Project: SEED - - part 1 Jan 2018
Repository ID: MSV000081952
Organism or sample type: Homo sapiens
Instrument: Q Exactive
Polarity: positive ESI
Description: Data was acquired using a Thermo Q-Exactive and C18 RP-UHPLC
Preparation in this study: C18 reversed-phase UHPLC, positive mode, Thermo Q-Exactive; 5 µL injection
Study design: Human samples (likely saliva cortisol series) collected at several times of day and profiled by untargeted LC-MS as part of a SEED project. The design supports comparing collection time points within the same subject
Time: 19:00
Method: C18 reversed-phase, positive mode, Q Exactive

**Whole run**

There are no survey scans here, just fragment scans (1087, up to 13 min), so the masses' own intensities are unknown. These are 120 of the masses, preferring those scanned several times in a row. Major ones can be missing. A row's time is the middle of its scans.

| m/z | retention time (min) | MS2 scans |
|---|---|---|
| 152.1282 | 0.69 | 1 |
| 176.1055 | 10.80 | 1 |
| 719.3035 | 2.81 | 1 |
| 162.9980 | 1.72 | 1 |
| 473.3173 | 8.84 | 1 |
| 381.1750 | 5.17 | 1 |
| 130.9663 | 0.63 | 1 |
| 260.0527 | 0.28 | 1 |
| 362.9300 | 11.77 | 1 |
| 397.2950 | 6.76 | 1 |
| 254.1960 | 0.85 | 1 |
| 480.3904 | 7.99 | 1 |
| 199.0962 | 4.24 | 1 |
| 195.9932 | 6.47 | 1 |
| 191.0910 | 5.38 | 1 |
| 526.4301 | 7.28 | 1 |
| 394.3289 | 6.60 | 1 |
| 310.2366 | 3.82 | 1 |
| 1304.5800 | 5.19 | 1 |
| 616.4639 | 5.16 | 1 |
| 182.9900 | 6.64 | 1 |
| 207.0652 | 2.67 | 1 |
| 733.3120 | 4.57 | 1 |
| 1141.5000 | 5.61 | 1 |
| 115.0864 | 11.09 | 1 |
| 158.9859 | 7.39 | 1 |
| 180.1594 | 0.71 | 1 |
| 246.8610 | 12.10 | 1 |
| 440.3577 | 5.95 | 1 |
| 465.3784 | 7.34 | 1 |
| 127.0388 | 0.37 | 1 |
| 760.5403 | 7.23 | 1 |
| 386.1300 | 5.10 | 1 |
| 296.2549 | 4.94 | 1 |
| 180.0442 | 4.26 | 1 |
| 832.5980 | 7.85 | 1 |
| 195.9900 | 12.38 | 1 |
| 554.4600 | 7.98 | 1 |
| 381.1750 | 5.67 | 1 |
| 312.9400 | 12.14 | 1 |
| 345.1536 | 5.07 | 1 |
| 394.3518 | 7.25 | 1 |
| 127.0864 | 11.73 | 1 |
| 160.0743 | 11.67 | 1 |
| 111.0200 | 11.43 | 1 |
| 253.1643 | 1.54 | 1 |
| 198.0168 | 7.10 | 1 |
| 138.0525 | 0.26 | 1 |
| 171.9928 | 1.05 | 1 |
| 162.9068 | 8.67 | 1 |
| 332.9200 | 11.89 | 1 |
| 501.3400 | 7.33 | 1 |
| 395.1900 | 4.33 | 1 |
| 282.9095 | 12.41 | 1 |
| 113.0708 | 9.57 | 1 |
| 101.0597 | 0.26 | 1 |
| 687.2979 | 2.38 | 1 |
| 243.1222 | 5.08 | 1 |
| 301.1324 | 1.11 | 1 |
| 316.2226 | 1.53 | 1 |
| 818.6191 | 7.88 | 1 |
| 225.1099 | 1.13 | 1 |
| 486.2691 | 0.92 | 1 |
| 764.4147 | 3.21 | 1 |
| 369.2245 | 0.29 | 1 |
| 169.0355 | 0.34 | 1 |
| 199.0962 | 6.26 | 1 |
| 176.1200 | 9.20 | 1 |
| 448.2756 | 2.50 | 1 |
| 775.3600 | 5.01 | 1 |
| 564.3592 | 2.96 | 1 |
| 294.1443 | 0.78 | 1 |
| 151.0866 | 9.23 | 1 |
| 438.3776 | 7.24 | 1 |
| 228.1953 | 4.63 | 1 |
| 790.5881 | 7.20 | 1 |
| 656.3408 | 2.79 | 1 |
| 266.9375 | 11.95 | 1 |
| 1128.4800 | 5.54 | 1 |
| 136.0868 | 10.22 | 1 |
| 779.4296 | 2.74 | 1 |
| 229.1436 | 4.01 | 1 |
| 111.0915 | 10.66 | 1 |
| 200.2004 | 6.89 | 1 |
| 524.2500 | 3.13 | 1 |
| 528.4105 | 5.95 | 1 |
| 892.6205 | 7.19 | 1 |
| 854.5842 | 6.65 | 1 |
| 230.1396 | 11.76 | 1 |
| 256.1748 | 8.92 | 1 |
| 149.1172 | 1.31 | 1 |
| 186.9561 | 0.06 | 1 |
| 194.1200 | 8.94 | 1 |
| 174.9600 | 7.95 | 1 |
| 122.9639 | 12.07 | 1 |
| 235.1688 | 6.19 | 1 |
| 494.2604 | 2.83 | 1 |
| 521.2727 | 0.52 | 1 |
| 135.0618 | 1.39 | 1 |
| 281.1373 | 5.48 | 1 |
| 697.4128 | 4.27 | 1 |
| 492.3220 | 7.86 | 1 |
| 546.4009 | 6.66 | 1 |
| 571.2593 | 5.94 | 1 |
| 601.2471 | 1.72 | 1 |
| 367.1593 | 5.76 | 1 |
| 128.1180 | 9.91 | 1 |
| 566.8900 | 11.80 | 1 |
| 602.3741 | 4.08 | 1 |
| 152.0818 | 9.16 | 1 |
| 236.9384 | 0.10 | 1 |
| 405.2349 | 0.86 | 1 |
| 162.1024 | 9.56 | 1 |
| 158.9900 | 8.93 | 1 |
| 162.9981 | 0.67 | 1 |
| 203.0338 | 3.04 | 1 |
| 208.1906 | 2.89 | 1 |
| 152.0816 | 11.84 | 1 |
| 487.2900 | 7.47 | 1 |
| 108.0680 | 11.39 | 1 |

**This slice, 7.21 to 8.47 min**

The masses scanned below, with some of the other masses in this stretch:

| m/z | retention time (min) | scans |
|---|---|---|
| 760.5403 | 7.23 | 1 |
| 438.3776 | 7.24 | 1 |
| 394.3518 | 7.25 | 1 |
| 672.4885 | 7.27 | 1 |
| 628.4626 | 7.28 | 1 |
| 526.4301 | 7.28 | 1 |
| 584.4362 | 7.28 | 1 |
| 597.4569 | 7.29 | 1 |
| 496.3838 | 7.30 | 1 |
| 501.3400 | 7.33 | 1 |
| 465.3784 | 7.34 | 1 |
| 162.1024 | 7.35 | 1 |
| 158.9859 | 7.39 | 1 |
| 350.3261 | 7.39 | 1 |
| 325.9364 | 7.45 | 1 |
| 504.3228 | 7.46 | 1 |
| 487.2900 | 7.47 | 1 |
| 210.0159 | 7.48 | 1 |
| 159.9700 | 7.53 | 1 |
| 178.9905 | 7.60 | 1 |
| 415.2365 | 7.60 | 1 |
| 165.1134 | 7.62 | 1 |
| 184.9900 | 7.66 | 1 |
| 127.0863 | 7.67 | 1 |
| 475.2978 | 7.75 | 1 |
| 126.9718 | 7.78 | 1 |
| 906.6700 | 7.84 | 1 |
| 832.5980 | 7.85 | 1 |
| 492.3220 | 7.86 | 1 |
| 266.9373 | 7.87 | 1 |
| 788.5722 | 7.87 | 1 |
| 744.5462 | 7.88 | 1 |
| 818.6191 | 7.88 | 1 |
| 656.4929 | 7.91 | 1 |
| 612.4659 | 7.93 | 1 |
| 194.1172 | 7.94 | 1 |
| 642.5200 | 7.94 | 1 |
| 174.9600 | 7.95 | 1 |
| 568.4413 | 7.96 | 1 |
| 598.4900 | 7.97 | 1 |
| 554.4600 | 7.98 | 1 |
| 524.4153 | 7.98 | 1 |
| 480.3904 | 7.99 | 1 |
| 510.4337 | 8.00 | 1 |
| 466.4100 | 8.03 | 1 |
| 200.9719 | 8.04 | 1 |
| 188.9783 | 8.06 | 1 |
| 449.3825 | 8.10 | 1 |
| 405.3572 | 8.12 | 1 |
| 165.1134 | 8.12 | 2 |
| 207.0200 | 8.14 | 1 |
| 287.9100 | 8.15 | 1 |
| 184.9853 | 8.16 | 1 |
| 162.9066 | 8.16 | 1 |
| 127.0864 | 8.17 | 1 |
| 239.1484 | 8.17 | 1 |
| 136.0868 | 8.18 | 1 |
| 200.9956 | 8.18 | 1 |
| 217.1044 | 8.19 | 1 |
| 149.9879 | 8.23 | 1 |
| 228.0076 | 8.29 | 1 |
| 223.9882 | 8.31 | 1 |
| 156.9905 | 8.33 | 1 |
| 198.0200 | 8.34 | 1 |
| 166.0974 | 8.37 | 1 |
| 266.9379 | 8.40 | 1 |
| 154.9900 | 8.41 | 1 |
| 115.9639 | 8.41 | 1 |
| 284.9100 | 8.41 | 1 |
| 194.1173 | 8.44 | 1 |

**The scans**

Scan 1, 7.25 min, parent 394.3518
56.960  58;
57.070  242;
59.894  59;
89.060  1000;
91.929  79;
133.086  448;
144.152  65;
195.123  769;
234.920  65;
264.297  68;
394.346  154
C21H48NO5+; most likely C21H44O5 as [M+NH4]+. No structure assigned.
Ranked candidates for C21H44O5 [M+NH4]+:
- 2-[2-[2-(2-tridecoxyethoxy)ethoxy]ethoxy]ethanol, CCCCCCCCCCCCCOCCOCCOCCOCCO: 0.13
- 2-[2-[2-(2-tridecan-7-yloxyethoxy)ethoxy]ethoxy]ethanol, CCCCCCC(CCCCCC)OCCOCCOCCOCCO: 0.06
- CCCCCCCCCCCC(C)OCCOCCOCCOCCO (in silico): 0.04
- other: 0.77
Peaks:
- 57.070 = C4H9+
- 195.123 = C8H19O5+

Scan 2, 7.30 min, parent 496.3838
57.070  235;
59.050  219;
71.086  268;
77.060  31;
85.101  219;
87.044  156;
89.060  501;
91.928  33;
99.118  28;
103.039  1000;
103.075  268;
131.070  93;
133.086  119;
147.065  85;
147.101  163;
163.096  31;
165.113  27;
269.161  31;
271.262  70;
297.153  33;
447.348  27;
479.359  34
Tentatively CCCCCCCCCCCCCOCCOCCOCCOCCOCCOCC(=O)O or a related isomer (C25H50O8, [M+NH4]+).
Peaks:
- 57.070 = C4H9+
- 59.050 = C3H7O+
- 71.086 = C5H11+
- 85.101 = C6H13+
- 87.044 = C4H7O2+
- 89.060 = C4H9O2+
- 103.039 = C4H7O3+
- 103.075 = C5H11O2+
- 131.070 = C6H11O3+
- 133.086 = C6H13O3+
- 147.065 = C6H11O4+
- 147.101 = C7H15O3+
- 271.262 = C17H35O2+

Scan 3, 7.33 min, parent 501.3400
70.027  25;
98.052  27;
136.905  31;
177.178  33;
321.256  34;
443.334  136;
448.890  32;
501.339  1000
Elutes with scan 2, and together they fit one molecule, C25H50O8, as [M+NH4]+ there and [M+Na]+ here. Tentatively CCCCCCCCCCCCCOCCOCCOCCOCCOCCOCC(=O)O or a related isomer (C25H50O8, [M+Na]+). Likely class: Carboxylic acids and derivatives. This ion alone may not settle the call.
Peaks:
- 443.334 = C23H48NaO6+
- 501.339 = precursor

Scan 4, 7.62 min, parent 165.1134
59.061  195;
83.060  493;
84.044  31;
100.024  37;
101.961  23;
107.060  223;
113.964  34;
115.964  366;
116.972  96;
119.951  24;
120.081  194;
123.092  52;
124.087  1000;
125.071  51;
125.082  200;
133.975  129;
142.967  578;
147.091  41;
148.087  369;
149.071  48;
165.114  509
The ion is C8H13N4+.
Peaks:
- 59.061 = C2H7N2+
- 83.060 = C4H7N2+
- 107.060 = C6H7N2+
- 123.092 = C7H11N2+
- 124.087 = C6H10N3+
- 125.082 = C5H9N4+
- 148.087 = C8H10N3+
- 165.114 = precursor

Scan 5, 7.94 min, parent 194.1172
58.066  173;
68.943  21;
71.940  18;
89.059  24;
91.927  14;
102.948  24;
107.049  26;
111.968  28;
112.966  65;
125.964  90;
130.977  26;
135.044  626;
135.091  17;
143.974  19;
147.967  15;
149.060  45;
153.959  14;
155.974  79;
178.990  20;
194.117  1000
The ion is C11H16NO2+.
Peaks:
- 58.066 = C3H8N+
- 107.049 = C7H7O+
- 135.044 = C8H7O2+
- 149.060 = C9H9O2+
- 194.117 = precursor

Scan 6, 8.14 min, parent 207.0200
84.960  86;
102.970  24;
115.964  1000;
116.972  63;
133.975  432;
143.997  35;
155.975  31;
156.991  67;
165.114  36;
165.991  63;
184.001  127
Reads as inorganic or metal-containing ion. A better scan would help confirm this.

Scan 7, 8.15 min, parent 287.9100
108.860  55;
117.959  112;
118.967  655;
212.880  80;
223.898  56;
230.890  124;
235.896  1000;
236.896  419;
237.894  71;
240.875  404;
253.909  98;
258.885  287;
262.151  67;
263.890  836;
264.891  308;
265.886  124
Reads as inorganic or metal-containing ion.

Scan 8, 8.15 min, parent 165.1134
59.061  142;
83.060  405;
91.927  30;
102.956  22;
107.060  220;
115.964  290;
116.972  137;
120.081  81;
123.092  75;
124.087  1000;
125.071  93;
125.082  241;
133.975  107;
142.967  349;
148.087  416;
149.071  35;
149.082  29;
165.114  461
The ion is C8H13N4+.
Peaks:
- 59.061 = C2H7N2+
- 83.060 = C4H7N2+
- 107.060 = C6H7N2+
- 123.092 = C7H11N2+
- 124.087 = C6H10N3+
- 125.082 = C5H9N4+
- 148.087 = C8H10N3+
- 165.114 = precursor

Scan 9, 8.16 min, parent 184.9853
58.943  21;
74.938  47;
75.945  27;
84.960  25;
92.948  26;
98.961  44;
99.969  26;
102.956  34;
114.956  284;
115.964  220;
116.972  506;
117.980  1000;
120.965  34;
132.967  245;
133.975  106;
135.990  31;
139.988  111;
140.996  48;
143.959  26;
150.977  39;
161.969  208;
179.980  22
Reads as inorganic or metal-containing ion.

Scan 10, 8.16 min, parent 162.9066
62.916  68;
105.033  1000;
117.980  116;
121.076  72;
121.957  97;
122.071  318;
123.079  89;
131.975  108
Reads as inorganic or metal-containing ion. A better scan would help confirm this.

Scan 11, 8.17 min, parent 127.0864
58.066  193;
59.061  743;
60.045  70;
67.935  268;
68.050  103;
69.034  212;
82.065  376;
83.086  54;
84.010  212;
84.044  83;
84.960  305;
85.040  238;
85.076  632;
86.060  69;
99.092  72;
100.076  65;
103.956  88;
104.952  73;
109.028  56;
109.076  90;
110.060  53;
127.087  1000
[M+H]+ of C6H10N2O; best candidate, uncertain: 2,4-dimethyl-4,5-dihydro-1H-pyrimidin-6-one, CC1=NC(C)CC(=O)N1.
Ranked candidates for C6H10N2O [M+H]+:
- 2,4-dimethyl-4,5-dihydro-1H-pyrimidin-6-one, CC1=NC(C)CC(=O)N1: 0.62
- 2-methyl-1,4,5,6-tetrahydro-1,3-diazepin-7-one, CC1=NCCCC(=O)N1: 0.04
- other: 0.34
Peaks:
- 58.066 = C3H8N+
- 59.061 = C2H7N2+
- 60.045 = C2H6NO+
- 68.050 = C4H6N+
- 69.034 = C4H5O+
- 82.065 = C5H8N+
- 84.044 = C4H6NO+
- 85.040 = C3H5N2O+
- 85.076 = C4H9N2+
- 86.060 = C4H8NO+
- 99.092 = C5H11N2+
- 100.076 = C5H10NO+
- 109.076 = C6H9N2+
- 110.060 = C6H8NO+
- 127.087 = precursor

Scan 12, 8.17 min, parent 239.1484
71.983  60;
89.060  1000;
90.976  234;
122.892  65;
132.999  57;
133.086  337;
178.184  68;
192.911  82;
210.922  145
Likely pentaethylene glycol, OCCOCCOCCOCCOCCO (C10H22O6, [M+H]+). A better scan would help confirm this.
Ranked candidates for C10H22O6 [M+H]+:
- pentaethylene glycol, OCCOCCOCCOCCOCCO: 0.81
- other: 0.19
Peaks:
- 89.060 = C4H9O2+ (*CCOCCO)
- 133.086 = C6H13O3+ (*CCOCCOCCO)

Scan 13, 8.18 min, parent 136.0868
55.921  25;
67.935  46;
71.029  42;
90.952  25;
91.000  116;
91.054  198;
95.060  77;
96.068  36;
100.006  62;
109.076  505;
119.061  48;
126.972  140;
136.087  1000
The ion is C7H10N3+.
Peaks:
- 95.060 = C5H7N2+
- 109.076 = C6H9N2+
- 119.061 = C7H7N2+
- 136.087 = precursor

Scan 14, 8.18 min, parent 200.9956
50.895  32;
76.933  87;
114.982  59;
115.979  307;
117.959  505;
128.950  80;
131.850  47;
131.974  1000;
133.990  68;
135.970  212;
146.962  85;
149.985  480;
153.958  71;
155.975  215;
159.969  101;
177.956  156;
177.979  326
Reads as inorganic or metal-containing ion.

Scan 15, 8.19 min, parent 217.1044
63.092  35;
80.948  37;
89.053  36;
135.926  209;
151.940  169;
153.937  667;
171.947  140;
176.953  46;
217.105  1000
Reads as inorganic or metal-containing ion.

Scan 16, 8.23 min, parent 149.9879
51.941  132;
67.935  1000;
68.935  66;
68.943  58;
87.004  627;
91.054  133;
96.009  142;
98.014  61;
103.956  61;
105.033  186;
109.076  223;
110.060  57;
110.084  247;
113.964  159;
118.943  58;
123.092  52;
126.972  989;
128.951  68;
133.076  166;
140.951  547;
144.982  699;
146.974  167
No confident match or formula.

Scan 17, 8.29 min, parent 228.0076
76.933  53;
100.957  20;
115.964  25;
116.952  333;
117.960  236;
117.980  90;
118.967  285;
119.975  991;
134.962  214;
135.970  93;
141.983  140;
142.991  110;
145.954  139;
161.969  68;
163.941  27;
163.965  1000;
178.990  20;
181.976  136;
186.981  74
Reads as inorganic or metal-containing ion.

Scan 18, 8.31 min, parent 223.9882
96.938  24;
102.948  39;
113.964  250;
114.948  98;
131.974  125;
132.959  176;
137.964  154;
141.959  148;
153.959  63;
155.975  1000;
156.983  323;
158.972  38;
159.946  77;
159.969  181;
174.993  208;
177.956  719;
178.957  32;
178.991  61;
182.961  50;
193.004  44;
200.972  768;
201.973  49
Reads as inorganic or metal-containing ion.

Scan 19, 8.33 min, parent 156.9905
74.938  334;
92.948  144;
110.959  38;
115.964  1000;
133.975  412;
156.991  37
Reads as inorganic or metal-containing ion.

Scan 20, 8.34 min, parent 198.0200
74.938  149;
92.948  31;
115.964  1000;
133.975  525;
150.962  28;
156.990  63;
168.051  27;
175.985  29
Reads as inorganic or metal-containing ion.

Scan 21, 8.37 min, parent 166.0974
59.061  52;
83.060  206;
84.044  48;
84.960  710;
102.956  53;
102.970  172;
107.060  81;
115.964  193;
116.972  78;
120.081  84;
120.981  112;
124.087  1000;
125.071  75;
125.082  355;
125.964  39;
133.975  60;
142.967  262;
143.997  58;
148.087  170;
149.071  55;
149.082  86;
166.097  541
Best ion formula, uncertain: C8H12N3O+.

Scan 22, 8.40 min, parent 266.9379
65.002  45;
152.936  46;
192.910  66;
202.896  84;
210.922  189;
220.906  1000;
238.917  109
Reads as inorganic or metal-containing ion.

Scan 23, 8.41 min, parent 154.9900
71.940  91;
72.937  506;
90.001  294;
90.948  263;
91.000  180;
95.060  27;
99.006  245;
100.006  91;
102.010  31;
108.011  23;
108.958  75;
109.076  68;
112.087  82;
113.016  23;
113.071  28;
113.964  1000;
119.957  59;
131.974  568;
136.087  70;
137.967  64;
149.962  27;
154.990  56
Reads as iron adduct ion (FeC4H7N2O+).

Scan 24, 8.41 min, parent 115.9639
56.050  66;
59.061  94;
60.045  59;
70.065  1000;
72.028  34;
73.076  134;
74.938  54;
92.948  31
Not annotated.

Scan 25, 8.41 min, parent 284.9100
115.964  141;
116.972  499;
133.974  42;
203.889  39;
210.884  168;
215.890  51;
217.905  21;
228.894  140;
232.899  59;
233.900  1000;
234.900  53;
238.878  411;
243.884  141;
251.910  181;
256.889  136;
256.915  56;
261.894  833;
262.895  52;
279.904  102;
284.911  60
Reads as inorganic or metal-containing ion.

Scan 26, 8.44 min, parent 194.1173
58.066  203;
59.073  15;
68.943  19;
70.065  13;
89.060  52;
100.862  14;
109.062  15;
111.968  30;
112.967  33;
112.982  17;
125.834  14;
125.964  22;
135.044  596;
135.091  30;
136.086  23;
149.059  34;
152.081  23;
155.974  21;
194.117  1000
[M]+ of C11H16NO2; best candidate, uncertain: (4-carboxyphenyl)methyl-trimethylazanium, C[N+](C)(C)Cc1ccc(C(=O)O)cc1.
Ranked candidates for C11H16NO2 [M]+:
- (4-carboxyphenyl)methyl-trimethylazanium, C[N+](C)(C)Cc1ccc(C(=O)O)cc1: 0.55
- (3-carboxyphenyl)methyl-trimethylazanium, C[N+](C)(C)Cc1cccc(C(=O)O)c1: 0.06
- other: 0.39
Peaks:
- 58.066 = C3H8N+
- 135.044 = C8H7O2+
- 149.059 = C9H9O2+
- 194.117 = precursor

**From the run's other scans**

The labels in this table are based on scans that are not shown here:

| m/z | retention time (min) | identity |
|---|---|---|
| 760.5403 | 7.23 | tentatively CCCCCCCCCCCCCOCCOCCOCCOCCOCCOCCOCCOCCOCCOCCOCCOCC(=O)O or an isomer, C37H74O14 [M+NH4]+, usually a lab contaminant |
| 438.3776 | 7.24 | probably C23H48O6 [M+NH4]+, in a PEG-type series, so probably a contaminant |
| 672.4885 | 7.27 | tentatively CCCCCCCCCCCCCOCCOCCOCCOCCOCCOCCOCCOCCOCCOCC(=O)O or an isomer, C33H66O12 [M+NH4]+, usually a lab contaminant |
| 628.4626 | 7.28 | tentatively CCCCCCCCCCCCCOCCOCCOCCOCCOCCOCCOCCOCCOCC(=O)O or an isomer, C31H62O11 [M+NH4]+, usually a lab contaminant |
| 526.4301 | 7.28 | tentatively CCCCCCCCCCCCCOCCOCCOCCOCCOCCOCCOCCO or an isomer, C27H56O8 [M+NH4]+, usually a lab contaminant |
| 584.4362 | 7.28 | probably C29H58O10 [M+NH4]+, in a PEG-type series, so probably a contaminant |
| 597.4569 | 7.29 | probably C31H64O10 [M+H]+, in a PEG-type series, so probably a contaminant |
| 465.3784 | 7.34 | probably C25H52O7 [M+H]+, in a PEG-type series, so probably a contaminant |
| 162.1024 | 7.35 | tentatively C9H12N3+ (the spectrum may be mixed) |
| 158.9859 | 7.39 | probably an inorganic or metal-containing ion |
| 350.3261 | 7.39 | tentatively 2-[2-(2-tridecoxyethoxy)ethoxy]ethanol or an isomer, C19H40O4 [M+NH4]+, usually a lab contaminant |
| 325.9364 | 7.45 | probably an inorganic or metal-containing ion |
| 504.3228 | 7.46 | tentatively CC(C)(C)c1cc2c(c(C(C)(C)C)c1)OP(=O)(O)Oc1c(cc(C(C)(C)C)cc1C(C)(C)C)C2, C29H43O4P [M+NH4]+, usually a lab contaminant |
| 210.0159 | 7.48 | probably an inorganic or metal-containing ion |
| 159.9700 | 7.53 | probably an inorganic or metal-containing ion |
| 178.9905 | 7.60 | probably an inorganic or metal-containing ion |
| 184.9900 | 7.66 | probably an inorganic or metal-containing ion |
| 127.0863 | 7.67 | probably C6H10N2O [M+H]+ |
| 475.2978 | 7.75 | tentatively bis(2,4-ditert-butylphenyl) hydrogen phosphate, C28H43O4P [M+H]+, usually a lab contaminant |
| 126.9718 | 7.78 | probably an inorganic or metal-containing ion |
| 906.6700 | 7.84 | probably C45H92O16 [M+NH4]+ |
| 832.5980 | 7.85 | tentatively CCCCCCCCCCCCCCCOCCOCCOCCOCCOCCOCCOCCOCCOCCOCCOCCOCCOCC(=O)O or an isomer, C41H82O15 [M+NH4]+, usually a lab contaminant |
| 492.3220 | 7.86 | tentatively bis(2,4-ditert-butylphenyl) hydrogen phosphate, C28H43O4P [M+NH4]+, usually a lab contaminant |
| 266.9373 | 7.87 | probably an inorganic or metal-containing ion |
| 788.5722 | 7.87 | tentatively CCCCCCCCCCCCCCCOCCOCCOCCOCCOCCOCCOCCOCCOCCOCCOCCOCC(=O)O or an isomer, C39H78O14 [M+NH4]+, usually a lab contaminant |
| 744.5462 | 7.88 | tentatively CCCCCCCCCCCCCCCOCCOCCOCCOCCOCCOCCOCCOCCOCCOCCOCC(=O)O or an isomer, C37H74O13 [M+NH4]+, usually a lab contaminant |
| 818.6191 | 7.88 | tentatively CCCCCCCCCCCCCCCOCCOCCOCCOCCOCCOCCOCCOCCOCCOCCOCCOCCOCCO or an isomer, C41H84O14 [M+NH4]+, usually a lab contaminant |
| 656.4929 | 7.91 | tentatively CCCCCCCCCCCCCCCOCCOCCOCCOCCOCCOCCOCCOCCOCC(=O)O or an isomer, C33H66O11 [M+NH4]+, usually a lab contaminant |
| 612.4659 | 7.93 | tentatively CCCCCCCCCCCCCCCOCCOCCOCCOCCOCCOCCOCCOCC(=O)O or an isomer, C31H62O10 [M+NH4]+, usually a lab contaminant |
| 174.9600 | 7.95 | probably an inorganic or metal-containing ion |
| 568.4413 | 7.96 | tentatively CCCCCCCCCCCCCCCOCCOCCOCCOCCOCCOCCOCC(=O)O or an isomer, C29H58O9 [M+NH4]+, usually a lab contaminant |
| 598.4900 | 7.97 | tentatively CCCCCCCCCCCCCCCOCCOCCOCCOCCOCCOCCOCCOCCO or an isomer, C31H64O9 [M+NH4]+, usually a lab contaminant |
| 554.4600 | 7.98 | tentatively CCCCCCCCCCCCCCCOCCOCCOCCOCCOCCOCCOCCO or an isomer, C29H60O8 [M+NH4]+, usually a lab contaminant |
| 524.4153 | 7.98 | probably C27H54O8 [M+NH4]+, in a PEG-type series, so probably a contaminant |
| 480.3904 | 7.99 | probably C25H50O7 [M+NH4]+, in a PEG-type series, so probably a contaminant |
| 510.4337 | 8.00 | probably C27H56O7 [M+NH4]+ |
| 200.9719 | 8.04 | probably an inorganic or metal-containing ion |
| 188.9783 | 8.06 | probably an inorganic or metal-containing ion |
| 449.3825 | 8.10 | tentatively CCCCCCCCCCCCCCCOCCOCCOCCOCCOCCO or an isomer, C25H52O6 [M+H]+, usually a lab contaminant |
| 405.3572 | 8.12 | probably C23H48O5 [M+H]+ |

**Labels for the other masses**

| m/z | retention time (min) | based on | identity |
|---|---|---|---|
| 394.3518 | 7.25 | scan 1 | probably C21H44O5 [M+NH4]+, in a PEG-type series, so probably a contaminant |
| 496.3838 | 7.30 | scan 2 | tentatively CCCCCCCCCCCCCOCCOCCOCCOCCOCCOCC(=O)O or an isomer, C25H50O8 [M+NH4]+, usually a lab contaminant |
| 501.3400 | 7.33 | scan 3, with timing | probably [M+Na]+ of the molecule that gives 496.3838 (tentatively CCCCCCCCCCCCCOCCOCCOCCOCCOCCOCC(=O)O or an isomer), usually a lab contaminant |
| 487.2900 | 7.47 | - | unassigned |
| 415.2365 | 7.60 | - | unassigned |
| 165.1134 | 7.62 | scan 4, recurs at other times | C8H13N4+ (perhaps background, or a peak's tail) |
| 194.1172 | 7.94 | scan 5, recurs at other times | C11H16NO2+ (perhaps background, or a peak's tail) |
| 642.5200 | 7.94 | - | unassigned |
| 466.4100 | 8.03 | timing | probably [M+NH4]+ of the molecule that gives 449.3825 (tentatively CCCCCCCCCCCCCCCOCCOCCOCCOCCOCCO or an isomer), usually a lab contaminant |
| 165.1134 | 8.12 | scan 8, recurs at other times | C8H13N4+ (perhaps background, or a peak's tail) |
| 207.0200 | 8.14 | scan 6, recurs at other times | probably an inorganic or metal-containing ion (perhaps background, or a peak's tail) |
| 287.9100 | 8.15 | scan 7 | probably an inorganic or metal-containing ion |
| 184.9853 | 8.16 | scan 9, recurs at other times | probably an inorganic or metal-containing ion (perhaps background, or a peak's tail) |
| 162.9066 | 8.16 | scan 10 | probably an inorganic or metal-containing ion |
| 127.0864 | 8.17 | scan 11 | tentatively 2,4-dimethyl-4,5-dihydro-1H-pyrimidin-6-one, C6H10N2O [M+H]+ |
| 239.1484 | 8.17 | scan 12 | likely pentaethylene glycol, C10H22O6 [M+H]+, usually a lab contaminant |
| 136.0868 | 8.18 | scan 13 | C7H10N3+ |
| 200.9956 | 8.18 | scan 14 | probably an inorganic or metal-containing ion |
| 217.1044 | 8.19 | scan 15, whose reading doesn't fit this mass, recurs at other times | unassigned (perhaps background, or a peak's tail) |
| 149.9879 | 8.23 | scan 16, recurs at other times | unassigned (perhaps background, or a peak's tail) |
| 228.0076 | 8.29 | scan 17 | probably an inorganic or metal-containing ion |
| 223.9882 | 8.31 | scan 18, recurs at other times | probably an inorganic or metal-containing ion (perhaps background, or a peak's tail) |
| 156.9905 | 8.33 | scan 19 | probably an inorganic or metal-containing ion |
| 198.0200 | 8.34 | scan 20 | probably an inorganic or metal-containing ion |
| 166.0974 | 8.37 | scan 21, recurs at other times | tentatively C8H12N3O+ (perhaps background, or a peak's tail) |
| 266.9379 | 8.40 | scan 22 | probably an inorganic or metal-containing ion |
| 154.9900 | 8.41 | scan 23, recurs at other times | probably an iron adduct ion (perhaps background, or a peak's tail) |
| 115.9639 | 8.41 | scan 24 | unassigned |
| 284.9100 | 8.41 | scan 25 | probably an inorganic or metal-containing ion |
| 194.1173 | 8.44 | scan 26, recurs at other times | tentatively (4-carboxyphenyl)methyl-trimethylazanium, C11H16NO2 [M]+, usually a lab contaminant (perhaps background, or a peak's tail) |

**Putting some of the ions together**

- At 7.30 min, 2 masses probably come from one molecule, tentatively CCCCCCCCCCCCCOCCOCCOCCOCCOCCOCC(=O)O or an isomer (C25H50O8), usually a lab contaminant: 496.3838 [M+NH4]+ and 501.3400 [M+Na]+.
- At 8.10 min, 2 masses probably come from one molecule, tentatively CCCCCCCCCCCCCCCOCCOCCOCCOCCOCCO or an isomer (C25H52O6), usually a lab contaminant: 449.3825 [M+H]+ and 466.4100 [M+NH4]+.